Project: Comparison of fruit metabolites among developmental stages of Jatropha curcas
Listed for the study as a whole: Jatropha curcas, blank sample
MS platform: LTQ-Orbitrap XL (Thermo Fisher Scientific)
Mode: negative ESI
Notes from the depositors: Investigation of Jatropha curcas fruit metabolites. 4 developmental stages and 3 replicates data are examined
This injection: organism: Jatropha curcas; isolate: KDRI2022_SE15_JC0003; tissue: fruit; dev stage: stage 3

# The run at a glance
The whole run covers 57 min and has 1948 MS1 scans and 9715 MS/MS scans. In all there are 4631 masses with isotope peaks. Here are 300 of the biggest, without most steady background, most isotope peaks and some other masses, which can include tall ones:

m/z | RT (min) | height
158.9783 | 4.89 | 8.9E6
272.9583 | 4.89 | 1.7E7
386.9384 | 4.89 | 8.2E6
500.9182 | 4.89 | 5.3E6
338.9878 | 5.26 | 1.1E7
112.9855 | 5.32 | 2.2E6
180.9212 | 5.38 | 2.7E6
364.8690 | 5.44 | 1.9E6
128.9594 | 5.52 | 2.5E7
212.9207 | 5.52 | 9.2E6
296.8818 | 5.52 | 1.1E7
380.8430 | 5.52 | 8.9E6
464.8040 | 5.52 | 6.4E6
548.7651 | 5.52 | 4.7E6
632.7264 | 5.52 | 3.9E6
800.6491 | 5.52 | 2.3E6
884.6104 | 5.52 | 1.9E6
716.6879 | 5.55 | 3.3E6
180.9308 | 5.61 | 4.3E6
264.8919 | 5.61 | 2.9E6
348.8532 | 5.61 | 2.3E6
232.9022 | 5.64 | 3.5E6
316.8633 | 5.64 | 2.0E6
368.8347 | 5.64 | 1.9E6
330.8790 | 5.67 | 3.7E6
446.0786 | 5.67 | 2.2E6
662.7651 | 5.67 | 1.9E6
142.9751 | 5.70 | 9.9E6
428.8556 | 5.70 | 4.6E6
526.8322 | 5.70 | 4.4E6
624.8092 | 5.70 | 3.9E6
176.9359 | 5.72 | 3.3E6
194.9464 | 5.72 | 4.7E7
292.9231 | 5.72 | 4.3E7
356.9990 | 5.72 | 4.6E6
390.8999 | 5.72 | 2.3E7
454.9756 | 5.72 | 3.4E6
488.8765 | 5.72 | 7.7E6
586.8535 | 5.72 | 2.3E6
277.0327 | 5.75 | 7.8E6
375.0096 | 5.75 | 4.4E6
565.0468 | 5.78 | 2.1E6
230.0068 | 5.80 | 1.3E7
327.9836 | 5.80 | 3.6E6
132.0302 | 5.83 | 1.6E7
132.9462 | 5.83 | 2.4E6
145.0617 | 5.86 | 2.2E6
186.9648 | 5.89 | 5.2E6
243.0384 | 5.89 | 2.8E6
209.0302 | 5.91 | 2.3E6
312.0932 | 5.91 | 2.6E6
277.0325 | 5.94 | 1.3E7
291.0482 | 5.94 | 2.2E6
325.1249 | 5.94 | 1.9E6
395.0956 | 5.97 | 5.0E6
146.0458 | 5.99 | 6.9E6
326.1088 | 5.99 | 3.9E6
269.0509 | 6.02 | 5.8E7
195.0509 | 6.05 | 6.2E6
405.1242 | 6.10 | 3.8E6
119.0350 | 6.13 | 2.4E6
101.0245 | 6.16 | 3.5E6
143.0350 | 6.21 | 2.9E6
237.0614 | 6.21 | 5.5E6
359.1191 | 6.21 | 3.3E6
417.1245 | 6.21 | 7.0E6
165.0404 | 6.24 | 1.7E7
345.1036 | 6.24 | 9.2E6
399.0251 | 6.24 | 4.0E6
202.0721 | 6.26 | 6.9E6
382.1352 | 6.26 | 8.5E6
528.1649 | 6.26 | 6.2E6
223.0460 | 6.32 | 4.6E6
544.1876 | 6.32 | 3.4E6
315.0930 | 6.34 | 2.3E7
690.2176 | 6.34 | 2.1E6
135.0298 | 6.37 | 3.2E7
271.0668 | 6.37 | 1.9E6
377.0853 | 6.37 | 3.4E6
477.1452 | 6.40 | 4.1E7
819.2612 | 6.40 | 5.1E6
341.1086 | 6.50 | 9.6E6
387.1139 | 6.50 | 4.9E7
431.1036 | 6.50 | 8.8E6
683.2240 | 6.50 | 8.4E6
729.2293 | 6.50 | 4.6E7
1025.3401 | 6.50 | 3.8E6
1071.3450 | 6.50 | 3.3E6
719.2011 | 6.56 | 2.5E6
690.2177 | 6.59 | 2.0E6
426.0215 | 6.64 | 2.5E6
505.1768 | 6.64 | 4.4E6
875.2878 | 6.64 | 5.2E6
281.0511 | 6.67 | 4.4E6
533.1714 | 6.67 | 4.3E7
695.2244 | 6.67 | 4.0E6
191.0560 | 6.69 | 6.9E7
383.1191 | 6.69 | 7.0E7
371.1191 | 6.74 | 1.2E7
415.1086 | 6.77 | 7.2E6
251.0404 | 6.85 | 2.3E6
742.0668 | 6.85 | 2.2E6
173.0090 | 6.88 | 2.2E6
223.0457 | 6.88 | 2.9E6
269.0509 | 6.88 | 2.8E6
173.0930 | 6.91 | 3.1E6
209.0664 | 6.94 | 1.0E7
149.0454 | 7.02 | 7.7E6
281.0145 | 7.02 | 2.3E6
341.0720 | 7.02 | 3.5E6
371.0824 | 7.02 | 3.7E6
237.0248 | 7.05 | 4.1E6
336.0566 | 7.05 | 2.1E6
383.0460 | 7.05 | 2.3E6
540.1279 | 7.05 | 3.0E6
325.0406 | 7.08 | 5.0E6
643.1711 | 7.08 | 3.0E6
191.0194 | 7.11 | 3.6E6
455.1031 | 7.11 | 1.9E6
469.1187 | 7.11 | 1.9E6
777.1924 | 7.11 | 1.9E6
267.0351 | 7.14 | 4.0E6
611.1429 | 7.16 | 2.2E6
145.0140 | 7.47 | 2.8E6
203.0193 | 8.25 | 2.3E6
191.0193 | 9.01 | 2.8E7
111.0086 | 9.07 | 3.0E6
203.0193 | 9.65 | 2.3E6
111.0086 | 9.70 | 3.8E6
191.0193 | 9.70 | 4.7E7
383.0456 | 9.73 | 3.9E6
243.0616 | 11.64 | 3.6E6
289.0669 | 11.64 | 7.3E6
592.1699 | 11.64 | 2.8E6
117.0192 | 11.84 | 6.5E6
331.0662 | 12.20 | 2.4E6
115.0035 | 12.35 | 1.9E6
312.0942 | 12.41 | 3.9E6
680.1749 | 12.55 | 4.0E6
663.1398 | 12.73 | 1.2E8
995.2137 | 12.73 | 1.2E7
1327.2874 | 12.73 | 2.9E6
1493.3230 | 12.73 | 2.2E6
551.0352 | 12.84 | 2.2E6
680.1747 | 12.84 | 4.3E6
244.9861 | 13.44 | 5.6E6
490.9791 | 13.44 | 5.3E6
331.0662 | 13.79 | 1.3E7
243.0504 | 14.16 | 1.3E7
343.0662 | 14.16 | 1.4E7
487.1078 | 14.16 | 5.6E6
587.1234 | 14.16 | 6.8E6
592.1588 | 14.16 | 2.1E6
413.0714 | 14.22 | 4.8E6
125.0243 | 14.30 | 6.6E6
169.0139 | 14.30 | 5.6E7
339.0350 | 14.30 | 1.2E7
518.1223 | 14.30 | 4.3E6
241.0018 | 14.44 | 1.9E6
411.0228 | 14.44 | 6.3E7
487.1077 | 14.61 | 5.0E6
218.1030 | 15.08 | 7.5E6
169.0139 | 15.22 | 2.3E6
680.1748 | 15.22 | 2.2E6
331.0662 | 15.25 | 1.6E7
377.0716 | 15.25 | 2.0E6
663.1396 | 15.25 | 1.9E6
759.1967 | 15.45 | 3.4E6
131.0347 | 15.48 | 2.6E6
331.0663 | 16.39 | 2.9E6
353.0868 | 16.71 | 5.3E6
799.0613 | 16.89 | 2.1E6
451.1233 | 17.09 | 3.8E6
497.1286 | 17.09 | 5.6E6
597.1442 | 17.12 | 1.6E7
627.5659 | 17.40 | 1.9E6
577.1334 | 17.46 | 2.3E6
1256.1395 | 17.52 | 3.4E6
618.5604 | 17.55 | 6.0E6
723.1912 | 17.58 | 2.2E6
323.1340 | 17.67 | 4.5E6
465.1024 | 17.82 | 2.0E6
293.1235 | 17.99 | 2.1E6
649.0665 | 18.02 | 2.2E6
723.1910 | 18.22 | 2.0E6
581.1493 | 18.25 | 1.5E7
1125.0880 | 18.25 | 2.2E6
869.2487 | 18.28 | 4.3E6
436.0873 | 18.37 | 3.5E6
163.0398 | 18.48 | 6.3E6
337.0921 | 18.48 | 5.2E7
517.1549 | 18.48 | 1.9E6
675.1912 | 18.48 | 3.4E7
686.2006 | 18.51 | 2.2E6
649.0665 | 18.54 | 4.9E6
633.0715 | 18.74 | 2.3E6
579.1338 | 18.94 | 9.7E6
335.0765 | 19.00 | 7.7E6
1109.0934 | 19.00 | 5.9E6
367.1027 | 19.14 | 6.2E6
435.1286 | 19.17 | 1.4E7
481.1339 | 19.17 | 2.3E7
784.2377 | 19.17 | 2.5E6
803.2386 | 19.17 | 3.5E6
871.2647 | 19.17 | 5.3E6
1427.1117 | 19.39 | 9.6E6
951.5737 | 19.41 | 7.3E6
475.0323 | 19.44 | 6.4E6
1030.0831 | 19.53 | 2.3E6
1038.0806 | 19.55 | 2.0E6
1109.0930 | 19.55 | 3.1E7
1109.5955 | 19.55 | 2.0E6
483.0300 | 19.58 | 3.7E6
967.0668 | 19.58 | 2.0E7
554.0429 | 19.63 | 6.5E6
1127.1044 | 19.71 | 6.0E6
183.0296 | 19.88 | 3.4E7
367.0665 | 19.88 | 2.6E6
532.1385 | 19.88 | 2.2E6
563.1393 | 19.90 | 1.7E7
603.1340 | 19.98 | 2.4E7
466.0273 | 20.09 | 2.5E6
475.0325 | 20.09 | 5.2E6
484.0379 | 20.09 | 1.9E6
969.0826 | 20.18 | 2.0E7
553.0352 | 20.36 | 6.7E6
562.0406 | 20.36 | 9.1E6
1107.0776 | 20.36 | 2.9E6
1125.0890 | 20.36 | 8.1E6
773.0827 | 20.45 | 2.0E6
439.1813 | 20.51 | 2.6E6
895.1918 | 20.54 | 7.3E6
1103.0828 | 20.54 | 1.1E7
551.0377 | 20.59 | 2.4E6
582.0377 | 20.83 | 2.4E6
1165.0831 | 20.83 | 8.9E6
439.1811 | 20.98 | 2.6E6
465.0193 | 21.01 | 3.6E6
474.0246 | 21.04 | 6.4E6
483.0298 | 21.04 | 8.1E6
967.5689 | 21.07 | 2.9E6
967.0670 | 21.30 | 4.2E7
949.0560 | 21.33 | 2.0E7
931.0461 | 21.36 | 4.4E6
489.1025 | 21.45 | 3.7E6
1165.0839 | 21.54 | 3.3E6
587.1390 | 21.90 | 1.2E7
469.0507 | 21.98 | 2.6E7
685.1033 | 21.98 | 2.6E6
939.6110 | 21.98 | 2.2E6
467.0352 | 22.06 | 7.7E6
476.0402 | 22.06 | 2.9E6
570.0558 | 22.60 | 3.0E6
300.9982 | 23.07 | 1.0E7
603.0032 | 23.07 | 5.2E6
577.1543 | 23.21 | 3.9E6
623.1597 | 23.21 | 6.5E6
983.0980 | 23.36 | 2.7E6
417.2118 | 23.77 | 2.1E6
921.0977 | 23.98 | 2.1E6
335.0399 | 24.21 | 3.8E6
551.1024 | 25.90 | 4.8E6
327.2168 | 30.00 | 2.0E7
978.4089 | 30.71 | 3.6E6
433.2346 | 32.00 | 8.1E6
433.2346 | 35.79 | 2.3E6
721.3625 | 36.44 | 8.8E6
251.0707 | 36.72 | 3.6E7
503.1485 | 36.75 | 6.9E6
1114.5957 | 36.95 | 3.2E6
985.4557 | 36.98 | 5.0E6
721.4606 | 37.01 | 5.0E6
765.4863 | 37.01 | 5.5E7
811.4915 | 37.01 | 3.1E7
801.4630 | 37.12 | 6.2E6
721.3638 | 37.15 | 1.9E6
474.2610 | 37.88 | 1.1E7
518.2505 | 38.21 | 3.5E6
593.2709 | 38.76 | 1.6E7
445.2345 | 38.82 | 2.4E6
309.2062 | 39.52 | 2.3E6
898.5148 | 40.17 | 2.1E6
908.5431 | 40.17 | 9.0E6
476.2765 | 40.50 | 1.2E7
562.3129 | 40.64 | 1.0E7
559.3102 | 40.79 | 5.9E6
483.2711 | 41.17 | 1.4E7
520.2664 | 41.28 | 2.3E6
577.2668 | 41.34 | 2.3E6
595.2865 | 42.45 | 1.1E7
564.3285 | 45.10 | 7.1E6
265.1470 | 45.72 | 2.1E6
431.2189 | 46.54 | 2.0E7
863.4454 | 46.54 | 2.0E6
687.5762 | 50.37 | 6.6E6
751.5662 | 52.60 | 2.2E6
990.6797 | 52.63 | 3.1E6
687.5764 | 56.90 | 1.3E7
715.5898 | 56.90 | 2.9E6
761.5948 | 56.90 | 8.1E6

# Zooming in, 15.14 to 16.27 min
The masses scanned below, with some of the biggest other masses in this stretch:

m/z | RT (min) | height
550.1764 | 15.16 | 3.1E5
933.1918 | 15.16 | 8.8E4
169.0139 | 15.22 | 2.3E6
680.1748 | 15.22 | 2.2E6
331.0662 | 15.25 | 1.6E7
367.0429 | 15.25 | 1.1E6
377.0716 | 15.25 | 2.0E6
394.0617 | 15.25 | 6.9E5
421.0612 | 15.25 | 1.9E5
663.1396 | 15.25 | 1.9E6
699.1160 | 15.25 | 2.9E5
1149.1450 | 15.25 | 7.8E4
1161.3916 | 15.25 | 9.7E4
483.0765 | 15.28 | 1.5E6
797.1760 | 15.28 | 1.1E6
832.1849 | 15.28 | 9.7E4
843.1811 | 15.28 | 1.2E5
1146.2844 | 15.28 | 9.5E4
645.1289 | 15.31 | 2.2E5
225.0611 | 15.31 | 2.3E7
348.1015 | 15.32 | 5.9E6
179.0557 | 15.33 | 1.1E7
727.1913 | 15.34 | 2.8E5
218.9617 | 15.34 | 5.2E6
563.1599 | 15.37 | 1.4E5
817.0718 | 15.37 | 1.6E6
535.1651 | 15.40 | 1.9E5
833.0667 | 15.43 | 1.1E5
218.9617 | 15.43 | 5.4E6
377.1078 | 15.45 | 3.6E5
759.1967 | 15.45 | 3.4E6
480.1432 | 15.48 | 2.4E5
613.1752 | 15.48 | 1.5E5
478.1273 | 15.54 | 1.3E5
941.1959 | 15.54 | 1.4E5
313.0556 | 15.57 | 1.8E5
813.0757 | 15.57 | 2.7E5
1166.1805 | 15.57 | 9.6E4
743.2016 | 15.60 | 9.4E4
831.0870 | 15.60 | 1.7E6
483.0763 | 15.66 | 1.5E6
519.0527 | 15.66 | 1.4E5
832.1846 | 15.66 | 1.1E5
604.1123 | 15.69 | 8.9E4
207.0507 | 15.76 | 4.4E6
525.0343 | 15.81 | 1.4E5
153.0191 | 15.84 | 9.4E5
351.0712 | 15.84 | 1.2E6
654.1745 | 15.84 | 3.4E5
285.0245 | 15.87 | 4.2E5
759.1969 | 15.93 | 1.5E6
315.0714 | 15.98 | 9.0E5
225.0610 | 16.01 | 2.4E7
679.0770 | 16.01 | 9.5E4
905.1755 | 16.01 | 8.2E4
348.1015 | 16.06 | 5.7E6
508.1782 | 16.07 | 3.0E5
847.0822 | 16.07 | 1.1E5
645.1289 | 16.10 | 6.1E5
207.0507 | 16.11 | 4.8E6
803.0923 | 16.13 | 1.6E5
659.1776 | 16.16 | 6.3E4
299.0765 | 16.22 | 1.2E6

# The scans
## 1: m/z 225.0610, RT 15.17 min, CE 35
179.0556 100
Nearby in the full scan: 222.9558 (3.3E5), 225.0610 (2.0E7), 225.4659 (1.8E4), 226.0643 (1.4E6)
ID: Tentative composition C7H13O8-. Another ion of the same compound would help confirm this. Confidence 0.70.
Assigned peaks:
179.0556 = C6H11O6-

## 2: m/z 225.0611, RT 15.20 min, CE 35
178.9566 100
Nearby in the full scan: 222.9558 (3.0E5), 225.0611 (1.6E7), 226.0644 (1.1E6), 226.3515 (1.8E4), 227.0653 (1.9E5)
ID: Tentative composition C7H13O8-. Another ion of the same compound would help confirm this. Some main peaks are unassigned, so the spectrum may be mixed.

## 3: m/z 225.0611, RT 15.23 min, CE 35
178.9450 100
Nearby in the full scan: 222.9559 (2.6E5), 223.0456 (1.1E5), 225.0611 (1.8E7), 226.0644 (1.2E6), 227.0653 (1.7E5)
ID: Tentative composition C7H13O8-. Another ion of the same compound would help confirm this. Some main peaks are unassigned, so the spectrum may be mixed.

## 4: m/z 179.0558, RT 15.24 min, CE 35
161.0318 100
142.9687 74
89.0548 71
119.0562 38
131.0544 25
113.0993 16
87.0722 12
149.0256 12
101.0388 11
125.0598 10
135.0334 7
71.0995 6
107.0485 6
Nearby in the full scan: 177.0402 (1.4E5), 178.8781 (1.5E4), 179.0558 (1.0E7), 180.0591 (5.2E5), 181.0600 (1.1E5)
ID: Tentative composition C6H11O6-. A better scan would help confirm this. Some main peaks are unassigned, so the spectrum may be mixed.

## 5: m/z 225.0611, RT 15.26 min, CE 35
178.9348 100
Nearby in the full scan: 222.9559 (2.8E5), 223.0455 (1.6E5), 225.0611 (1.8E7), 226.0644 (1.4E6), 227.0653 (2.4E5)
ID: Tentative composition C7H13O8-. Another ion of the same compound would help confirm this. Some main peaks are unassigned, so the spectrum may be mixed.

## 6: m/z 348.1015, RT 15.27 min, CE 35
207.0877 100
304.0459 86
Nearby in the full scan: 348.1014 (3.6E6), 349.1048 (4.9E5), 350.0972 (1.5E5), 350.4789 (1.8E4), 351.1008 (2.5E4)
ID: Tentative composition C16H18N3O4S-. A better scan would help confirm this. Some main peaks are unassigned, so the spectrum may be mixed.

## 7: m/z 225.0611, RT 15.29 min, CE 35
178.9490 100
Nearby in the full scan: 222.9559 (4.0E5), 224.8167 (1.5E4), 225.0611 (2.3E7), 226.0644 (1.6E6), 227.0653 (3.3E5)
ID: Tentative composition C7H13O8-. Another ion of the same compound would help confirm this. Some main peaks are unassigned, so the spectrum may be mixed.

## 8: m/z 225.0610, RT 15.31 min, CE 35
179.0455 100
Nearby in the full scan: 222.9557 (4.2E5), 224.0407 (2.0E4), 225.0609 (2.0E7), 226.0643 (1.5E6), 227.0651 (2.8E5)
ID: Tentative composition C7H13O8-. Another ion of the same compound would help confirm this. Some main peaks are unassigned, so the spectrum may be mixed.

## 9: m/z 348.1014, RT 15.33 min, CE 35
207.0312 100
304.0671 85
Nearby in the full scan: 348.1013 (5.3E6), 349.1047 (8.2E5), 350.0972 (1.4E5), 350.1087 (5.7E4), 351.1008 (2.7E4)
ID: Likely Ampicillin, CC1(C)SC2C(NC(=O)C(N)c3ccccc3)C(=O)N2C1C(=O)O or a close isomer (C16H19N3O4S, [M-H]-). A better scan would help confirm this. Confidence 0.75.
Assigned peaks:
304.0671 = C15H14NO4S-
Ranked candidates for C16H19N3O4S [M-H]-:
Ampicillin, CC1(C)SC2C(NC(=O)C(N)c3ccccc3)C(=O)N2C1C(=O)O: 0.16
none of these: 0.84

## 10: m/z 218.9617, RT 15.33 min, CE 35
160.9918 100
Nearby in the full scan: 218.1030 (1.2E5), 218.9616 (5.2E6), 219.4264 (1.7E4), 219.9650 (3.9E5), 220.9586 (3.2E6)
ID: Tentative composition C8H5Cl2O3-. Some main peaks are unassigned, so the spectrum may be mixed.

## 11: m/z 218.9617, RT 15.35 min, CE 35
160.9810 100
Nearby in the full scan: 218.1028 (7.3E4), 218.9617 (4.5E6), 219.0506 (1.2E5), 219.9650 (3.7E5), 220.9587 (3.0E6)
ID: Tentative composition C8H5Cl2O3-. Some main peaks are unassigned, so the spectrum may be mixed.

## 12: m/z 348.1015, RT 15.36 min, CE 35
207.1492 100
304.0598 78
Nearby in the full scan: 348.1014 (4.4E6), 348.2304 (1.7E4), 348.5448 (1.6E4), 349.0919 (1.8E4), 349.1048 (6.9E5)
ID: Tentative composition C16H18N3O4S-. A better scan would help confirm this. Some main peaks are unassigned, so the spectrum may be mixed.

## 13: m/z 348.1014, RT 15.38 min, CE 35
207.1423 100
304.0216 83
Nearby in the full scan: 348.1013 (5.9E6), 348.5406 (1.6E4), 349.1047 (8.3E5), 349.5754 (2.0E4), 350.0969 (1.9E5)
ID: Tentative composition C16H18N3O4S-. A better scan would help confirm this. Some main peaks are unassigned, so the spectrum may be mixed.

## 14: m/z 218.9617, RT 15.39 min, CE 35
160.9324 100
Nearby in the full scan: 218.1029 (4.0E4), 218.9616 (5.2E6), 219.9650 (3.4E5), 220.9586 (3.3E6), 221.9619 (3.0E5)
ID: Ion formula C8H5Cl2O3-; adduct and structure open. A better scan would help confirm this. Some main peaks are unassigned, so the spectrum may be mixed.

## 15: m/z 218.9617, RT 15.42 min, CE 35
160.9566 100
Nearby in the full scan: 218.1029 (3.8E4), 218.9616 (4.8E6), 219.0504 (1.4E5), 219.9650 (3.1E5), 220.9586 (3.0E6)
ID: [M-H]- of C8H6Cl2O3; a weak lead is 2,4-Dichlorophenoxyacetic acid, O=C(O)COc1ccc(Cl)cc1Cl or something close to it. Confidence 0.66.
Assigned peaks:
160.9566 = C6H3Cl2O-
Ranked candidates for C8H6Cl2O3 [M-H]-:
2,4-Dichlorophenoxyacetic acid, O=C(O)COc1ccc(Cl)cc1Cl: 0.32
none of these: 0.68

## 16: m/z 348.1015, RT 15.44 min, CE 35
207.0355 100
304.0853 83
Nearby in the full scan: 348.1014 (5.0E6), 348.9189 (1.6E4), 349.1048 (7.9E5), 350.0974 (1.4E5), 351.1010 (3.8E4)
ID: [M-H]- of C16H19N3O4S; a weak lead is Ampicillin, CC1(C)SC2C(NC(=O)C(N)c3ccccc3)C(=O)N2C1C(=O)O or something close to it. A better scan would help confirm this. Confidence 0.56.

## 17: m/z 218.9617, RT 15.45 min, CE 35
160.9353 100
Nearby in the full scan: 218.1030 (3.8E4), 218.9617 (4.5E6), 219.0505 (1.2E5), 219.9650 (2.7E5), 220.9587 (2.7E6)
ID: Tentative composition C8H5Cl2O3-. Some main peaks are unassigned, so the spectrum may be mixed.

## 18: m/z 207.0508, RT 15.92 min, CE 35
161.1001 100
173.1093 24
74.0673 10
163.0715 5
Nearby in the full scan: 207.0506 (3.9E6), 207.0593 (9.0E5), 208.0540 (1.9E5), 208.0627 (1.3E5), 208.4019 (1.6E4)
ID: Tentative composition C7H11O7-. Another ion of the same compound would help confirm this. Some main peaks are unassigned, so the spectrum may be mixed.

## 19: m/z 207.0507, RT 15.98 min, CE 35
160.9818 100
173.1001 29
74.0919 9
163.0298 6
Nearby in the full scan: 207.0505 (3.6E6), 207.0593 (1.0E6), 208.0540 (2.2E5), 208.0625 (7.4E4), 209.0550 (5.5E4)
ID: Tentative composition C7H11O7-. Another ion of the same compound would help confirm this. Some main peaks are unassigned, so the spectrum may be mixed.

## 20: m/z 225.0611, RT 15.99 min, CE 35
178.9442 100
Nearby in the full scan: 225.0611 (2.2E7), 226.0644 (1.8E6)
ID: Tentative composition C7H13O8-. A better scan would help confirm this. Some main peaks are unassigned, so the spectrum may be mixed.

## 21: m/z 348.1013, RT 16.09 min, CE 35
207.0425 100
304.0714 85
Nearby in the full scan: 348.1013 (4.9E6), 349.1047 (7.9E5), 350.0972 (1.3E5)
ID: [M-H]- of C16H19N3O4S; a weak lead is Ampicillin, CC1(C)SC2C(NC(=O)C(N)c3ccccc3)C(=O)N2C1C(=O)O or something close to it. A better scan would help confirm this. Confidence 0.68.

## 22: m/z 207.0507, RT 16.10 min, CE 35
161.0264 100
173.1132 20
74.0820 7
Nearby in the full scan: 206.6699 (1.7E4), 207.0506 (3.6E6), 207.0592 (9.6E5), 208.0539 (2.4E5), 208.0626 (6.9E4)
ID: Tentative composition C7H11O7-. Another ion of the same compound would help confirm this. Some main peaks are unassigned, so the spectrum may be mixed.

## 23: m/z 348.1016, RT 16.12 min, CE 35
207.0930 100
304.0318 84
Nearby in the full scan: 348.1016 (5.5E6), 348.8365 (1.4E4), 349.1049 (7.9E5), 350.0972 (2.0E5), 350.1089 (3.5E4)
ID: [M-H]- of C16H19N3O4S; a weak lead is Ampicillin, CC1(C)SC2C(NC(=O)C(N)c3ccccc3)C(=O)N2C1C(=O)O or something close to it. A better scan would help confirm this. Confidence 0.56.
Assigned peaks:
207.0930 = C14H11N2-

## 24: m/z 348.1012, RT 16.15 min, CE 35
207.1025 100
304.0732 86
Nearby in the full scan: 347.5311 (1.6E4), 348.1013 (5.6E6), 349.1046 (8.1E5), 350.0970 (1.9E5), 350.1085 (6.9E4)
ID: [M-H]- of C16H19N3O4S; a weak lead is Ampicillin, CC1(C)SC2C(NC(=O)C(N)c3ccccc3)C(=O)N2C1C(=O)O or something close to it. A better scan would help confirm this. Confidence 0.56.
Assigned peaks:
304.0732 = C14H14N3O3S-
207.1025 = C12H15O3-

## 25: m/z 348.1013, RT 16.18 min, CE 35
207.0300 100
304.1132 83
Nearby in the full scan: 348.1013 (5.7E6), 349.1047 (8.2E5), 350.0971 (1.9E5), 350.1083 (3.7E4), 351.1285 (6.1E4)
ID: [M-H]- of C16H19N3O4S; a weak lead is Ampicillin, CC1(C)SC2C(NC(=O)C(N)c3ccccc3)C(=O)N2C1C(=O)O or something close to it. A better scan would help confirm this. Confidence 0.56.
Assigned peaks:
304.1132 = C15H18N3O2S-

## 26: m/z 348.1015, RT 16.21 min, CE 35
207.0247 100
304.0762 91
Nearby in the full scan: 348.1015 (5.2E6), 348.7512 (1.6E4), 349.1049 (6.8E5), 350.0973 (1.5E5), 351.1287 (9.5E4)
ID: [M-H]- of C16H19N3O4S; a weak lead is Ampicillin, CC1(C)SC2C(NC(=O)C(N)c3ccccc3)C(=O)N2C1C(=O)O or something close to it. A better scan would help confirm this. Confidence 0.56.
Assigned peaks:
304.0762 = C14H14N3O3S-
207.0247 = C9H7N2O2S-

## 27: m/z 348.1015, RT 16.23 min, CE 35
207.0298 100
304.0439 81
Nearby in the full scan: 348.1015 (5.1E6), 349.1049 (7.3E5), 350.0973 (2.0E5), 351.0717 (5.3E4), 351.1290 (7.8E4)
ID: [M-H]- of C16H19N3O4S; a weak lead is Ampicillin, CC1(C)SC2C(NC(=O)C(N)c3ccccc3)C(=O)N2C1C(=O)O or something close to it. A better scan would help confirm this. Confidence 0.56.

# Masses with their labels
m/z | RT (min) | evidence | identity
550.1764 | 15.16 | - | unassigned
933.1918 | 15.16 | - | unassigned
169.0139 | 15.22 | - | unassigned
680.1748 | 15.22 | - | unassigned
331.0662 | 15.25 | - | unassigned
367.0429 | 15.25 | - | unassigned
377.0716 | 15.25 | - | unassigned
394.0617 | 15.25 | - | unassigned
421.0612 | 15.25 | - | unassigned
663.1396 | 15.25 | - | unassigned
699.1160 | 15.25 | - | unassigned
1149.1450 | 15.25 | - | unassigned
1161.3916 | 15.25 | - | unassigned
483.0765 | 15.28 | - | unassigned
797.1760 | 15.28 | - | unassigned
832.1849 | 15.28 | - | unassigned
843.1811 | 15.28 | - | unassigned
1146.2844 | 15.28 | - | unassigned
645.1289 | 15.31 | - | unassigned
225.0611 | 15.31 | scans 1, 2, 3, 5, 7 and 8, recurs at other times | tentatively C7H13O8- (perhaps background, or a peak's tail)
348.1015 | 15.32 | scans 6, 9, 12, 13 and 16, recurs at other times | likely Ampicillin or an isomer, C16H19N3O4S [M-H]- (perhaps background, or a peak's tail)
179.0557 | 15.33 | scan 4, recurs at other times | tentatively C6H11O6- (the spectrum may be mixed) (perhaps background, or a peak's tail)
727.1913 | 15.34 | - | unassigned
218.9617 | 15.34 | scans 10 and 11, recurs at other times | tentatively C8H5Cl2O3- (the spectrum may be mixed) (perhaps background, or a peak's tail)
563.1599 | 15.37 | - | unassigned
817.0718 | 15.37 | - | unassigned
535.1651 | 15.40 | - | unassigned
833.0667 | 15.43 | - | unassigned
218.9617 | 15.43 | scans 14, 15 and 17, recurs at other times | tentatively 2,4-Dichlorophenoxyacetic acid or an isomer, C8H6Cl2O3 [M-H]- (perhaps background, or a peak's tail)
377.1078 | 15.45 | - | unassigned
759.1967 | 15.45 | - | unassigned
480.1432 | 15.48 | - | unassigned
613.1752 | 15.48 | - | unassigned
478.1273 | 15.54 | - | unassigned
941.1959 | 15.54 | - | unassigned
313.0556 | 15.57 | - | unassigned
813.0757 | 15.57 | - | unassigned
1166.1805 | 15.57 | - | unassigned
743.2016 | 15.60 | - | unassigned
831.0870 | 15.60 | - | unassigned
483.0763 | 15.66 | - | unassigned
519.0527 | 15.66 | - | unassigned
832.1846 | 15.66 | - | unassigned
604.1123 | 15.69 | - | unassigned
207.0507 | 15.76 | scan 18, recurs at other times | tentatively C7H11O7- (the spectrum may be mixed) (perhaps background, or a peak's tail)
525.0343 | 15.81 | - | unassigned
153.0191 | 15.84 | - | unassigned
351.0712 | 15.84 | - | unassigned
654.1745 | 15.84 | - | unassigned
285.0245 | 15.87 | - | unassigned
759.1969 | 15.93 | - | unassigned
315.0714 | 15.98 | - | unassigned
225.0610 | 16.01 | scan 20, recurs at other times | tentatively C7H13O8- (the spectrum may be mixed) (perhaps background, or a peak's tail)
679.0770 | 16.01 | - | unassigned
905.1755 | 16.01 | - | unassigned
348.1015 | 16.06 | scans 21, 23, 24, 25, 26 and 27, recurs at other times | tentatively Ampicillin or an isomer, C16H19N3O4S [M-H]- (perhaps background, or a peak's tail)
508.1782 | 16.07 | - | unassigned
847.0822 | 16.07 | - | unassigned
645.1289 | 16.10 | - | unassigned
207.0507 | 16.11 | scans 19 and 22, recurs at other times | tentatively C7H11O7- (the spectrum may be mixed) (perhaps background, or a peak's tail)
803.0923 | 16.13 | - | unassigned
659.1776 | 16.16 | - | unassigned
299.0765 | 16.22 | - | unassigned